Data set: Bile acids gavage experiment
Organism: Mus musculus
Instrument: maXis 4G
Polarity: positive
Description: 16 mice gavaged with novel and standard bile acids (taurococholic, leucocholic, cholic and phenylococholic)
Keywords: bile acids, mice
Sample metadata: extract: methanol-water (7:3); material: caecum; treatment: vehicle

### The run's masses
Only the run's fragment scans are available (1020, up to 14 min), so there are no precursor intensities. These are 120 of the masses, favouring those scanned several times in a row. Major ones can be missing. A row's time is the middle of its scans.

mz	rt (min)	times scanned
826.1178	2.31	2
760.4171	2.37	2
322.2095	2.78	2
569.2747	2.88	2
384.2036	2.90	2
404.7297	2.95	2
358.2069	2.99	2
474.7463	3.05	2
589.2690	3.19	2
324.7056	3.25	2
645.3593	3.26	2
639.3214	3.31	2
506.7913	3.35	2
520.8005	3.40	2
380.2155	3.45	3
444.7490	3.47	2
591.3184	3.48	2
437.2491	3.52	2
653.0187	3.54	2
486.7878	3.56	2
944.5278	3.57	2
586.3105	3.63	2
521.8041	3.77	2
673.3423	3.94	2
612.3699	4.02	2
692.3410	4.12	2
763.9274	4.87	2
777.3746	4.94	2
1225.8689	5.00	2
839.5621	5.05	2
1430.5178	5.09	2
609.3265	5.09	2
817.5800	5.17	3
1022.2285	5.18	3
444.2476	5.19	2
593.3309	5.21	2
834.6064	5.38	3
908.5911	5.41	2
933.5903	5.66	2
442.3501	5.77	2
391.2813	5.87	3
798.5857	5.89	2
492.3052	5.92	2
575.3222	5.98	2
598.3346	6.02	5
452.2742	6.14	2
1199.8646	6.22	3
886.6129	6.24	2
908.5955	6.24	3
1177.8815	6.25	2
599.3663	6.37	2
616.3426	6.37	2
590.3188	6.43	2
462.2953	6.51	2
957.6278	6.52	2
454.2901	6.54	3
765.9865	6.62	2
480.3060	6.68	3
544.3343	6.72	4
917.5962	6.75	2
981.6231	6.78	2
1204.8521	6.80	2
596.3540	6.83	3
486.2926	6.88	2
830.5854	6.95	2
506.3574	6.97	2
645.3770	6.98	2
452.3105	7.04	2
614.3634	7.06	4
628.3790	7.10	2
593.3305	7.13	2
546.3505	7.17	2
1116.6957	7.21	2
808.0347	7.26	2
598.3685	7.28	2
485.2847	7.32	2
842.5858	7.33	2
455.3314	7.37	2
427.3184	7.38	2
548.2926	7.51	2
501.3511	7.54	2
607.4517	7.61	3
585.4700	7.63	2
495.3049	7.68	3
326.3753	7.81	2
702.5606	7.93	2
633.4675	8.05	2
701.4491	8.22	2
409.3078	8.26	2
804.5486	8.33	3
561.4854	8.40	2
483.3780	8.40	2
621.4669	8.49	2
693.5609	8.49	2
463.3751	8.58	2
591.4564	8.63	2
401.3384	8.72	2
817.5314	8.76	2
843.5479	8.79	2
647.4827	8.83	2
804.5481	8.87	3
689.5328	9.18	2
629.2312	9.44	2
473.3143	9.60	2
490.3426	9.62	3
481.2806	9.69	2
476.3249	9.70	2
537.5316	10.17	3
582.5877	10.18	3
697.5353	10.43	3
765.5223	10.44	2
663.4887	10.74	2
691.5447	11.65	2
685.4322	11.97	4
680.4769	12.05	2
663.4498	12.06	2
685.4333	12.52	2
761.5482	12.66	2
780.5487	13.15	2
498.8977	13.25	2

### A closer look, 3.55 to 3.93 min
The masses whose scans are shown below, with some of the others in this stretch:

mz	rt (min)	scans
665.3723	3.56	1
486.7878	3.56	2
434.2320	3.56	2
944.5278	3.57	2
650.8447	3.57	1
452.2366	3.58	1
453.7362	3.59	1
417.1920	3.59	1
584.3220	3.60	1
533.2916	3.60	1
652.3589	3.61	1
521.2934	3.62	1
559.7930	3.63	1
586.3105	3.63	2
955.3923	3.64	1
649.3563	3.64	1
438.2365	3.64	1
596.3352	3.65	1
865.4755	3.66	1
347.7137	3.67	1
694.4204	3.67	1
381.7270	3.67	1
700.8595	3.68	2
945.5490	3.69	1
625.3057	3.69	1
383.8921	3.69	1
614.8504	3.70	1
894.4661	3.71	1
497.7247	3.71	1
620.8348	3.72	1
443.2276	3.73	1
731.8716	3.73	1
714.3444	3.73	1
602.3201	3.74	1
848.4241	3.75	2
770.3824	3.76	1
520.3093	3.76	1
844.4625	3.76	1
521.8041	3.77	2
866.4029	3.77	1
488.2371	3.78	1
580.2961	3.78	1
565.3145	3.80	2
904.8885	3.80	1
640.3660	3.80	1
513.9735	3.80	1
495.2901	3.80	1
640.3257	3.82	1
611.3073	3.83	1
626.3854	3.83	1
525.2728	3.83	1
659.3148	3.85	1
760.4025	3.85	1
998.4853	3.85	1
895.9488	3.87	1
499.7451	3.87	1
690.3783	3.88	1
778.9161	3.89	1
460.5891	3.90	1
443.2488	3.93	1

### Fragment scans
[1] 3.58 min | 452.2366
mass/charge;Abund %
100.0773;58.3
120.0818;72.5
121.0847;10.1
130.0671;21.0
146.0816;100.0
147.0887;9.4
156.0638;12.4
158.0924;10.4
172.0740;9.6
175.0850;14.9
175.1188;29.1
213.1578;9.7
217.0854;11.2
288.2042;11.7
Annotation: Ion formula probably C22H34N3O7+. This scan alone may not settle the call.
Assigned peaks:
- 158.0924 = C6H12N3O2+
- 146.0816 = C6H12NO3+
- 120.0818 = C8H10N+

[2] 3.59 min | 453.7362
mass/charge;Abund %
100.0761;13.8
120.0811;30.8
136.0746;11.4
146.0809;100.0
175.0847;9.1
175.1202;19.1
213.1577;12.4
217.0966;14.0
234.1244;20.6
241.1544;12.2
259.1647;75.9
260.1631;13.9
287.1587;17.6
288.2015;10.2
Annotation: Small ions: 146.0809 C6H12NO3+, 120.0811 C8H10N+, 100.0761 C5H10NO+. Often a marker: 120.0811 (phenylalanine immonium); isomers are possible. No formula scored well. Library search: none.

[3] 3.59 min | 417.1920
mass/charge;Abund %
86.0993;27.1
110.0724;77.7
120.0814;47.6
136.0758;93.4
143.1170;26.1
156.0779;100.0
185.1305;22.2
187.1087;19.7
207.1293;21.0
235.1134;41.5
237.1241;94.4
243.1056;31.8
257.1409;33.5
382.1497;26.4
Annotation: Small ions: 120.0814 C8H10N+. Often a marker: 120.0814 (phenylalanine immonium); isomers are possible. No formula scored well. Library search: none.

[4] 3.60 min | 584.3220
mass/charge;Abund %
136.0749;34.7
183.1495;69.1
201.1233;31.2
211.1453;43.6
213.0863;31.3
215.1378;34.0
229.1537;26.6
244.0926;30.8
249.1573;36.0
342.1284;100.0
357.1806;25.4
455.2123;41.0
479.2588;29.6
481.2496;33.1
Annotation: No formula scored well. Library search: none.

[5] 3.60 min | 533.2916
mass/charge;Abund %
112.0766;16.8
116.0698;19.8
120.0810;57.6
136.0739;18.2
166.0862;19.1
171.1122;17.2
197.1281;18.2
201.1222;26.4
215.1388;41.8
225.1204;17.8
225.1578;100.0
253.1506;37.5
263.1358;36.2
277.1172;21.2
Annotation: Ion formula probably C27H41N4O7+. This scan alone may not settle the call.
Assigned peaks:
- 263.1358 = C9H19N4O5+
- 253.1506 = C8H21N4O5+
- 225.1204 = C6H17N4O5+
- 215.1388 = C10H19N2O3+
- 197.1281 = C10H17N2O2+
- 166.0862 = C9H12NO2+
- 120.0810 = C8H10N+
- 112.0766 = C6H10NO+

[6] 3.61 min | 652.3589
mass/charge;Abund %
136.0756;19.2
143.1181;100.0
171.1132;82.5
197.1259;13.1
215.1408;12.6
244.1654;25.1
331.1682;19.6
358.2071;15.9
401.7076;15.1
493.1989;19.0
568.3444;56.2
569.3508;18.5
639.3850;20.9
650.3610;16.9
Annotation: No formula scored well. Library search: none.

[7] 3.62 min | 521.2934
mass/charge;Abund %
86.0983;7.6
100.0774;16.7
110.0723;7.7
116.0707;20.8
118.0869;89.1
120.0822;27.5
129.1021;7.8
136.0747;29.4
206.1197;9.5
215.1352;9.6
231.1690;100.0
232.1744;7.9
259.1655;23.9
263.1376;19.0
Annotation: Small ions: 118.0869 C5H12NO2+, 116.0707 C5H10NO2+. No formula scored well. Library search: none.

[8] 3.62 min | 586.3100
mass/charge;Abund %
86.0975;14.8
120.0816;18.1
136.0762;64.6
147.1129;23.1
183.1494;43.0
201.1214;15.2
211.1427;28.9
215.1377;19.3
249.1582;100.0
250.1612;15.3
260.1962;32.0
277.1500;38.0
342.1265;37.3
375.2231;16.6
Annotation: Small ions: 147.1129 C6H15N2O2+, 136.0762 C8H10NO+, 120.0816 C8H10N+. Often a marker: 136.0762 (tyrosine immonium), 120.0816 (phenylalanine immonium); isomers are possible. No formula scored well. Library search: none.

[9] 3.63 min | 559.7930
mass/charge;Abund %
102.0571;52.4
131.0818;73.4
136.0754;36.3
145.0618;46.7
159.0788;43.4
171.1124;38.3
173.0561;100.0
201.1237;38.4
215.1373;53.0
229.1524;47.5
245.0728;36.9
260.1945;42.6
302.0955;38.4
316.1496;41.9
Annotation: Small ions: 173.0561 C6H9N2O4+, 131.0818 C5H11N2O2+. No formula scored well. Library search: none.

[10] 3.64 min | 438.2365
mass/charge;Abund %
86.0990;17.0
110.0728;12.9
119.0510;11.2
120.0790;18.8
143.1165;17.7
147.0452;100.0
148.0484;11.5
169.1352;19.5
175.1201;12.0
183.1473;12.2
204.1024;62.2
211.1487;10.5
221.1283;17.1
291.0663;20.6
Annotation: [M+H]+ of C25H31N3O4; a weak lead is Dicoumaroyl Spermidine, O=C(C=Cc1ccc(O)cc1)NCCCCNCCCNC(=O)C=Cc1ccc(O)cc1 or something close to it.
Candidates for C25H31N3O4 [M+H]+, with the chance of each:
- Dicoumaroyl Spermidine, O=C(C=Cc1ccc(O)cc1)NCCCCNCCCNC(=O)C=Cc1ccc(O)cc1 0.24
- Alpertine, CCOC(=O)c1[nH]c2cc(OC)c(OC)cc2c1CCN1CCN(c2ccccc2)CC1 0.04
- something else 0.72
Assigned peaks:
- 221.1283 = C12H17N2O2+
- 211.1487 = C16H19+
- 204.1024 = C12H14NO2+
- 147.0452 = C9H7O2+

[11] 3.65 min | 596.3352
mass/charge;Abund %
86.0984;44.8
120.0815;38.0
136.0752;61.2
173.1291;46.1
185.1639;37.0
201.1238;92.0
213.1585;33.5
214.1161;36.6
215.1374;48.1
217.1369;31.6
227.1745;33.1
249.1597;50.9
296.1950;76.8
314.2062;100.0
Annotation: Small ions: 173.1291 C8H17N2O2+, 120.0815 C8H10N+. Often a marker: 120.0815 (phenylalanine immonium); isomers are possible. No formula scored well. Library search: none.

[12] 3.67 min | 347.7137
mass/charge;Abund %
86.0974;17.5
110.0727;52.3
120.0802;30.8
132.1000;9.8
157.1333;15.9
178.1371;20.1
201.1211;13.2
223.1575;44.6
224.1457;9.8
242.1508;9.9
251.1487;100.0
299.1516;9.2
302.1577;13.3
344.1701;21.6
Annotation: Small ions: 86.0974 C5H12N+. Often a marker: 86.0974 (leucine or isoleucine immonium); isomers are possible. No formula scored well. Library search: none.

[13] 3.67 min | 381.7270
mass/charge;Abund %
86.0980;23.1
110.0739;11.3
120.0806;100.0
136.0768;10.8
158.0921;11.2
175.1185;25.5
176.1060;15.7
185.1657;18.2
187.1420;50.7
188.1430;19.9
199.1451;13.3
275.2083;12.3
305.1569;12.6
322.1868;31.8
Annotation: Small ions: 158.0921 C6H12N3O2+, 136.0768 C8H10NO+, 120.0806 C8H10N+. Often a marker: 120.0806 (phenylalanine immonium); isomers are possible. No formula scored well. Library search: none.

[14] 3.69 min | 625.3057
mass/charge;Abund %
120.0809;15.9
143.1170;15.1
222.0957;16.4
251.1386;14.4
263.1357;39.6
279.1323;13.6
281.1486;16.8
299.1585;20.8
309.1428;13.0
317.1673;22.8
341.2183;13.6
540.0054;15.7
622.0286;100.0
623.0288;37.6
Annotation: Ion C29H45N4O11+, likely [M+H]+ of C29H44N4O11; structure open.
Assigned peaks:
- 263.1357 = C9H19N4O5+
- 251.1386 = C13H19N2O3+
- 120.0809 = C8H10N+

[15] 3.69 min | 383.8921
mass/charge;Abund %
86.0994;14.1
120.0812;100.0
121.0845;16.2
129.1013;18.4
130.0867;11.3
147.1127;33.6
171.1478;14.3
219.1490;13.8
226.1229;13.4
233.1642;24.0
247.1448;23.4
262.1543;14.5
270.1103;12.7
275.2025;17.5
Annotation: Small ions: 147.1127 C6H15N2O2+, 130.0867 C6H12NO2+, 120.0812 C8H10N+. Often a marker: 120.0812 (phenylalanine immonium); isomers are possible. No formula scored well. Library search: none.

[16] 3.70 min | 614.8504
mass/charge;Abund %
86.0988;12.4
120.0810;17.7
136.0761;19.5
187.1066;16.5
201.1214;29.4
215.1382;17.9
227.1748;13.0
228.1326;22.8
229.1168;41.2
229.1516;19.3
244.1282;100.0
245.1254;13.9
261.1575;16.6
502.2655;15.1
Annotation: Small ions: 136.0761 C8H10NO+, 120.0810 C8H10N+. Often a marker: 136.0761 (tyrosine immonium), 120.0810 (phenylalanine immonium); isomers are possible. No formula scored well. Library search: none.

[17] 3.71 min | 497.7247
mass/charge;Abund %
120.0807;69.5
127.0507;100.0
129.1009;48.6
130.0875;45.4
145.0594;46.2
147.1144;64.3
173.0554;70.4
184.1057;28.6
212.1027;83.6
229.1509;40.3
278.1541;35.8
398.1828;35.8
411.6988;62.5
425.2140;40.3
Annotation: Small ions: 173.0554 C6H9N2O4+, 127.0507 C5H7N2O2+, 120.0807 C8H10N+. Often a marker: 120.0807 (phenylalanine immonium); isomers are possible. No formula scored well. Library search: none.

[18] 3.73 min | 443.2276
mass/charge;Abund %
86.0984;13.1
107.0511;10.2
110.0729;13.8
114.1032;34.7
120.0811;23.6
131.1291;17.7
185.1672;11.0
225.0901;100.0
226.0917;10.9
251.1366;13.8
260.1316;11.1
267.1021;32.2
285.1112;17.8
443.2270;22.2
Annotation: Ion C23H31N4O5+, likely [M+H]+ of C23H30N4O5; structure open.
Assigned peaks:
- 443.2270 = C23H31N4O5+ (precursor)
- 285.1112 = C15H15N3O3+•
- 267.1021 = C17H15O3+ (loss of C6H16N4O2)
- 260.1316 = C18H16N2+•
- 251.1366 = C8H19N4O5+ (loss of C15H12)
- 225.0901 = C13H11N3O+•
- 131.1291 = C5H15N4+
- 120.0811 = C8H10N+
- 114.1032 = C5H12N3+

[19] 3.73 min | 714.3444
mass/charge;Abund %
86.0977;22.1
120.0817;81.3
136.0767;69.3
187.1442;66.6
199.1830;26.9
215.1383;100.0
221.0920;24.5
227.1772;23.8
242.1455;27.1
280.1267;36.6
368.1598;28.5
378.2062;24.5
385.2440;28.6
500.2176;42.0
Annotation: Ion C34H48N7O10+, likely [M+H]+ of C34H47N7O10; structure open.
Assigned peaks:
- 500.2176 = C24H30N5O7+
- 280.1267 = C8H18N5O6+
- 242.1455 = C6H20N5O5+
- 227.1772 = C12H23N2O2+
- 221.0920 = C11H13N2O3+
- 187.1442 = C9H19N2O2+
- 136.0767 = C8H10NO+
- 120.0817 = C8H10N+

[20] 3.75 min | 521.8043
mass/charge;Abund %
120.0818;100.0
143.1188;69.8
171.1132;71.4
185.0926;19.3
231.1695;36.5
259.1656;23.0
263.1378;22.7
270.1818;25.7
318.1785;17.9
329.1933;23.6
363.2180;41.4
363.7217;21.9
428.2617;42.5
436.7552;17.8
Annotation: Small ions: 143.1188 C7H15N2O+, 120.0818 C8H10N+. Often a marker: 120.0818 (phenylalanine immonium); isomers are possible. No formula scored well. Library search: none.

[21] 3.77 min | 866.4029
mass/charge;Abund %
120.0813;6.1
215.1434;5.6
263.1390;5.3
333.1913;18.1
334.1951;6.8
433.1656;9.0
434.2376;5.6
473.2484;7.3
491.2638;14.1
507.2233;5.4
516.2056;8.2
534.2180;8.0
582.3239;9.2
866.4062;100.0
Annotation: Small ions: 120.0813 C8H10N+. Often a marker: 120.0813 (phenylalanine immonium); isomers are possible. No formula scored well. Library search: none.

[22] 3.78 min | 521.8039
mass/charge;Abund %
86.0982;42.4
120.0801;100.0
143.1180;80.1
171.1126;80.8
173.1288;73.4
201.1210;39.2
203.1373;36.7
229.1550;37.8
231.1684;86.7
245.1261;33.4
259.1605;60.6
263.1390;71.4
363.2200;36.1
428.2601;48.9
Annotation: No formula scored well. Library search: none.

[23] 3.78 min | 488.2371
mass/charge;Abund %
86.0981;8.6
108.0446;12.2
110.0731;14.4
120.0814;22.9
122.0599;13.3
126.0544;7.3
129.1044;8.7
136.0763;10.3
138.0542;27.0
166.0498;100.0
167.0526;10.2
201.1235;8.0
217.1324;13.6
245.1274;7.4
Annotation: Small ions: 136.0763 C8H10NO+, 120.0814 C8H10N+. Often a marker: 120.0814 (phenylalanine immonium); isomers are possible. No formula scored well. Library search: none.

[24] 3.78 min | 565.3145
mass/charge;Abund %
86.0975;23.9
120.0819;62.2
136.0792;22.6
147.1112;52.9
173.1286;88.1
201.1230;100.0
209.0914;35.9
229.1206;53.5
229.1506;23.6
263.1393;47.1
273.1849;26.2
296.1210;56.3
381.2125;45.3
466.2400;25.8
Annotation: Small ions: 120.0819 C8H10N+, 86.0975 C5H12N+. Often a marker: 120.0819 (phenylalanine immonium), 86.0975 (leucine or isoleucine immonium); isomers are possible. No formula scored well. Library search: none.

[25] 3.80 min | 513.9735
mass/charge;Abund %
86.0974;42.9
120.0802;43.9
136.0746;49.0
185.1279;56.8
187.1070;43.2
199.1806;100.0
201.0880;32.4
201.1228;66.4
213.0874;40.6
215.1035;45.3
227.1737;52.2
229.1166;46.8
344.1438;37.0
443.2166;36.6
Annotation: Small ions: 120.0802 C8H10N+, 86.0974 C5H12N+. Often a marker: 120.0802 (phenylalanine immonium), 86.0974 (leucine or isoleucine immonium); isomers are possible. No formula scored well. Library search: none.

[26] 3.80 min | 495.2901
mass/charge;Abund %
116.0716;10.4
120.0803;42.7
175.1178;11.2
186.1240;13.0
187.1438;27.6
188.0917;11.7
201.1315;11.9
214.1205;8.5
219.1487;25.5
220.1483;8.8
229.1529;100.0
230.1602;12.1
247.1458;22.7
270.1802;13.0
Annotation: Small ions: 120.0803 C8H10N+, 116.0716 C5H10NO2+. Often a marker: 120.0803 (phenylalanine immonium); isomers are possible. No formula scored well. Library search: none.

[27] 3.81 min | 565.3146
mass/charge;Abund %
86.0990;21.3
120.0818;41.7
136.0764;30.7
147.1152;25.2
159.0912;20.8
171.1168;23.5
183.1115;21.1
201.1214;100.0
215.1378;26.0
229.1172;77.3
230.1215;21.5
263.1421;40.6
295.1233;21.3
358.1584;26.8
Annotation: Ion formula probably C26H49N2O9S+. This spectrum alone may not be enough to confirm it.

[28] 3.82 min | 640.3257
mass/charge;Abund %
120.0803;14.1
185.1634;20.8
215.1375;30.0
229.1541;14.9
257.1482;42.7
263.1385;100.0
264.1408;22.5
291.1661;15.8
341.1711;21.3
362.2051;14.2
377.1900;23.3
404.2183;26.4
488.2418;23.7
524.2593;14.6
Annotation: Small ions: 120.0803 C8H10N+. No formula scored well. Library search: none.

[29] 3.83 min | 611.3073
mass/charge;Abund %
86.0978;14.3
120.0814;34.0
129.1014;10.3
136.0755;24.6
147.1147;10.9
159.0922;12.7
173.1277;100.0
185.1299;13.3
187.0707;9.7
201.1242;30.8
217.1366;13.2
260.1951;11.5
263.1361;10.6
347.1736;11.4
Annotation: Small ions: 159.0922 C10H11N2+, 120.0814 C8H10N+. Often a marker: 120.0814 (phenylalanine immonium); isomers are possible. No formula scored well. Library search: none.

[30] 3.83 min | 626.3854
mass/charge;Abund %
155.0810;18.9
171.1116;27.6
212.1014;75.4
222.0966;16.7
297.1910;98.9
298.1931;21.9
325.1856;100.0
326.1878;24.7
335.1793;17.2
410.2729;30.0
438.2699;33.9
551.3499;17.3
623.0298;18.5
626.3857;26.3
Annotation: [M+H]+ of C29H51N7O8; a weak lead is CCC(C)C(NC(=O)CNC(=O)C(CC(C)C)NC(=O)C1CCCN1)C(=O)NC(C(=O)NCC(=O)NCC(=O)O)C(C)CC or something close to it. Class: Polypeptides.
Assigned peaks:
- 626.3857 = C29H52N7O8+ (precursor)
- 410.2729 = C15H36N7O6+
- 297.1910 = C13H29O7+

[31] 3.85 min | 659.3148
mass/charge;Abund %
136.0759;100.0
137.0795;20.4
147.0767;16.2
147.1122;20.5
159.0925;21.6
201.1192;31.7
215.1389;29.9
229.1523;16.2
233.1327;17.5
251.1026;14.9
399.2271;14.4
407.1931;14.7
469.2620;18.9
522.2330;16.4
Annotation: Small ions: 159.0925 C10H11N2+, 147.0767 C5H11N2O3+. Often a marker: 159.0925 (tryptophan immonium); isomers are possible. No formula scored well. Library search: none.

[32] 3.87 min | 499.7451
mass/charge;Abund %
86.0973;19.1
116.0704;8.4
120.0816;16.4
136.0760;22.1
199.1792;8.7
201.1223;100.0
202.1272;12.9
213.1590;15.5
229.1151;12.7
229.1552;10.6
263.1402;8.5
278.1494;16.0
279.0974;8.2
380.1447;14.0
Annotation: Small ions: 136.0760 C8H10NO+, 120.0816 C8H10N+, 116.0704 C5H10NO2+, 86.0973 C5H12N+. Often a marker: 136.0760 (tyrosine immonium), 120.0816 (phenylalanine immonium), 86.0973 (leucine or isoleucine immonium); isomers are possible. No formula scored well. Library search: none.

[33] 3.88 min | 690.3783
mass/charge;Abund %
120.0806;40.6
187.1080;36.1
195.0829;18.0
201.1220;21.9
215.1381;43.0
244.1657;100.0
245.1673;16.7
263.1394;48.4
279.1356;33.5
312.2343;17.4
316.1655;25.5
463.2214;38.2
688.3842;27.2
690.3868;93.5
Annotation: Small ions: 120.0806 C8H10N+. Often a marker: 120.0806 (phenylalanine immonium); isomers are possible. No formula scored well. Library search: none.

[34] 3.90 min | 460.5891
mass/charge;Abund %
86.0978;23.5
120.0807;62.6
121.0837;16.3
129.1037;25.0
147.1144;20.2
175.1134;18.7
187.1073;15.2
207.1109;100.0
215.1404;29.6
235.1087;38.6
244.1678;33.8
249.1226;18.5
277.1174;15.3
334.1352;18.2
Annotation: Small ions: 120.0807 C8H10N+. Often a marker: 120.0807 (phenylalanine immonium); isomers are possible. No formula scored well. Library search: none.

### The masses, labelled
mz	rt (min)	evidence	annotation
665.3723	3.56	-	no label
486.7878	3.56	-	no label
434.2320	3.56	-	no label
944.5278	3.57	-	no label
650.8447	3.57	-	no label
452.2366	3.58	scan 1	tentatively C22H34N3O7+
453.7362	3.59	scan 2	no label
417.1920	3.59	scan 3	no label
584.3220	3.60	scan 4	no label
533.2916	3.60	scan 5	tentatively C27H41N4O7+
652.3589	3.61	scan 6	no label
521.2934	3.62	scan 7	no label
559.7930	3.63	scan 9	no label
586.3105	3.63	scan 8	no label
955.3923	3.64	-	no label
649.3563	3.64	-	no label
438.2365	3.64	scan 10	tentatively Dicoumaroyl Spermidine or an isomer, C25H31N3O4 [M+H]+
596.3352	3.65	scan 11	no label
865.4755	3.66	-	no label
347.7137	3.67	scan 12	no label
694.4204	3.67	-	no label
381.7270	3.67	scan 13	no label
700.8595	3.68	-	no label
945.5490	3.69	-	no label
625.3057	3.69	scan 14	probably C29H44N4O11 [M+H]+
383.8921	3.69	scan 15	no label
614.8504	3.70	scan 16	no label
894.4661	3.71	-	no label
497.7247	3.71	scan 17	no label
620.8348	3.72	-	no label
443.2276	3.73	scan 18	probably C23H30N4O5 [M+H]+
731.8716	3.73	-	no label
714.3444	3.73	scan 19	probably C34H47N7O10 [M+H]+
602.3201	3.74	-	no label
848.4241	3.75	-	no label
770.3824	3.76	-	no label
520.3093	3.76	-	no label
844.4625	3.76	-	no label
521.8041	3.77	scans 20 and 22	no label
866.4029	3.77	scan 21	no label
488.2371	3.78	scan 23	no label
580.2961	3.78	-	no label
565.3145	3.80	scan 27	tentatively C26H49N2O9S+
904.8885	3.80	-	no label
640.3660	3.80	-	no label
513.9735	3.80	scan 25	no label
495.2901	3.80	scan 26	no label
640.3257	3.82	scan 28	no label
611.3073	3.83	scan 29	no label
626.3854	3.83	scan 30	tentatively CCC(C)C(NC(=O)CNC(=O)C(CC(C)C)NC(=O)C1CCCN1)C(=O)NC(C(=O)NCC(=O)NCC(=O)O)C(C)CC or an isomer, C29H51N7O8 [M+H]+
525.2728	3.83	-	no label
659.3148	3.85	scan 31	no label
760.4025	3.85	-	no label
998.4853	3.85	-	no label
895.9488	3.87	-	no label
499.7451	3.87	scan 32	no label
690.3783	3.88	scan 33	no label
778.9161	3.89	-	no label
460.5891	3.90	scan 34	no label
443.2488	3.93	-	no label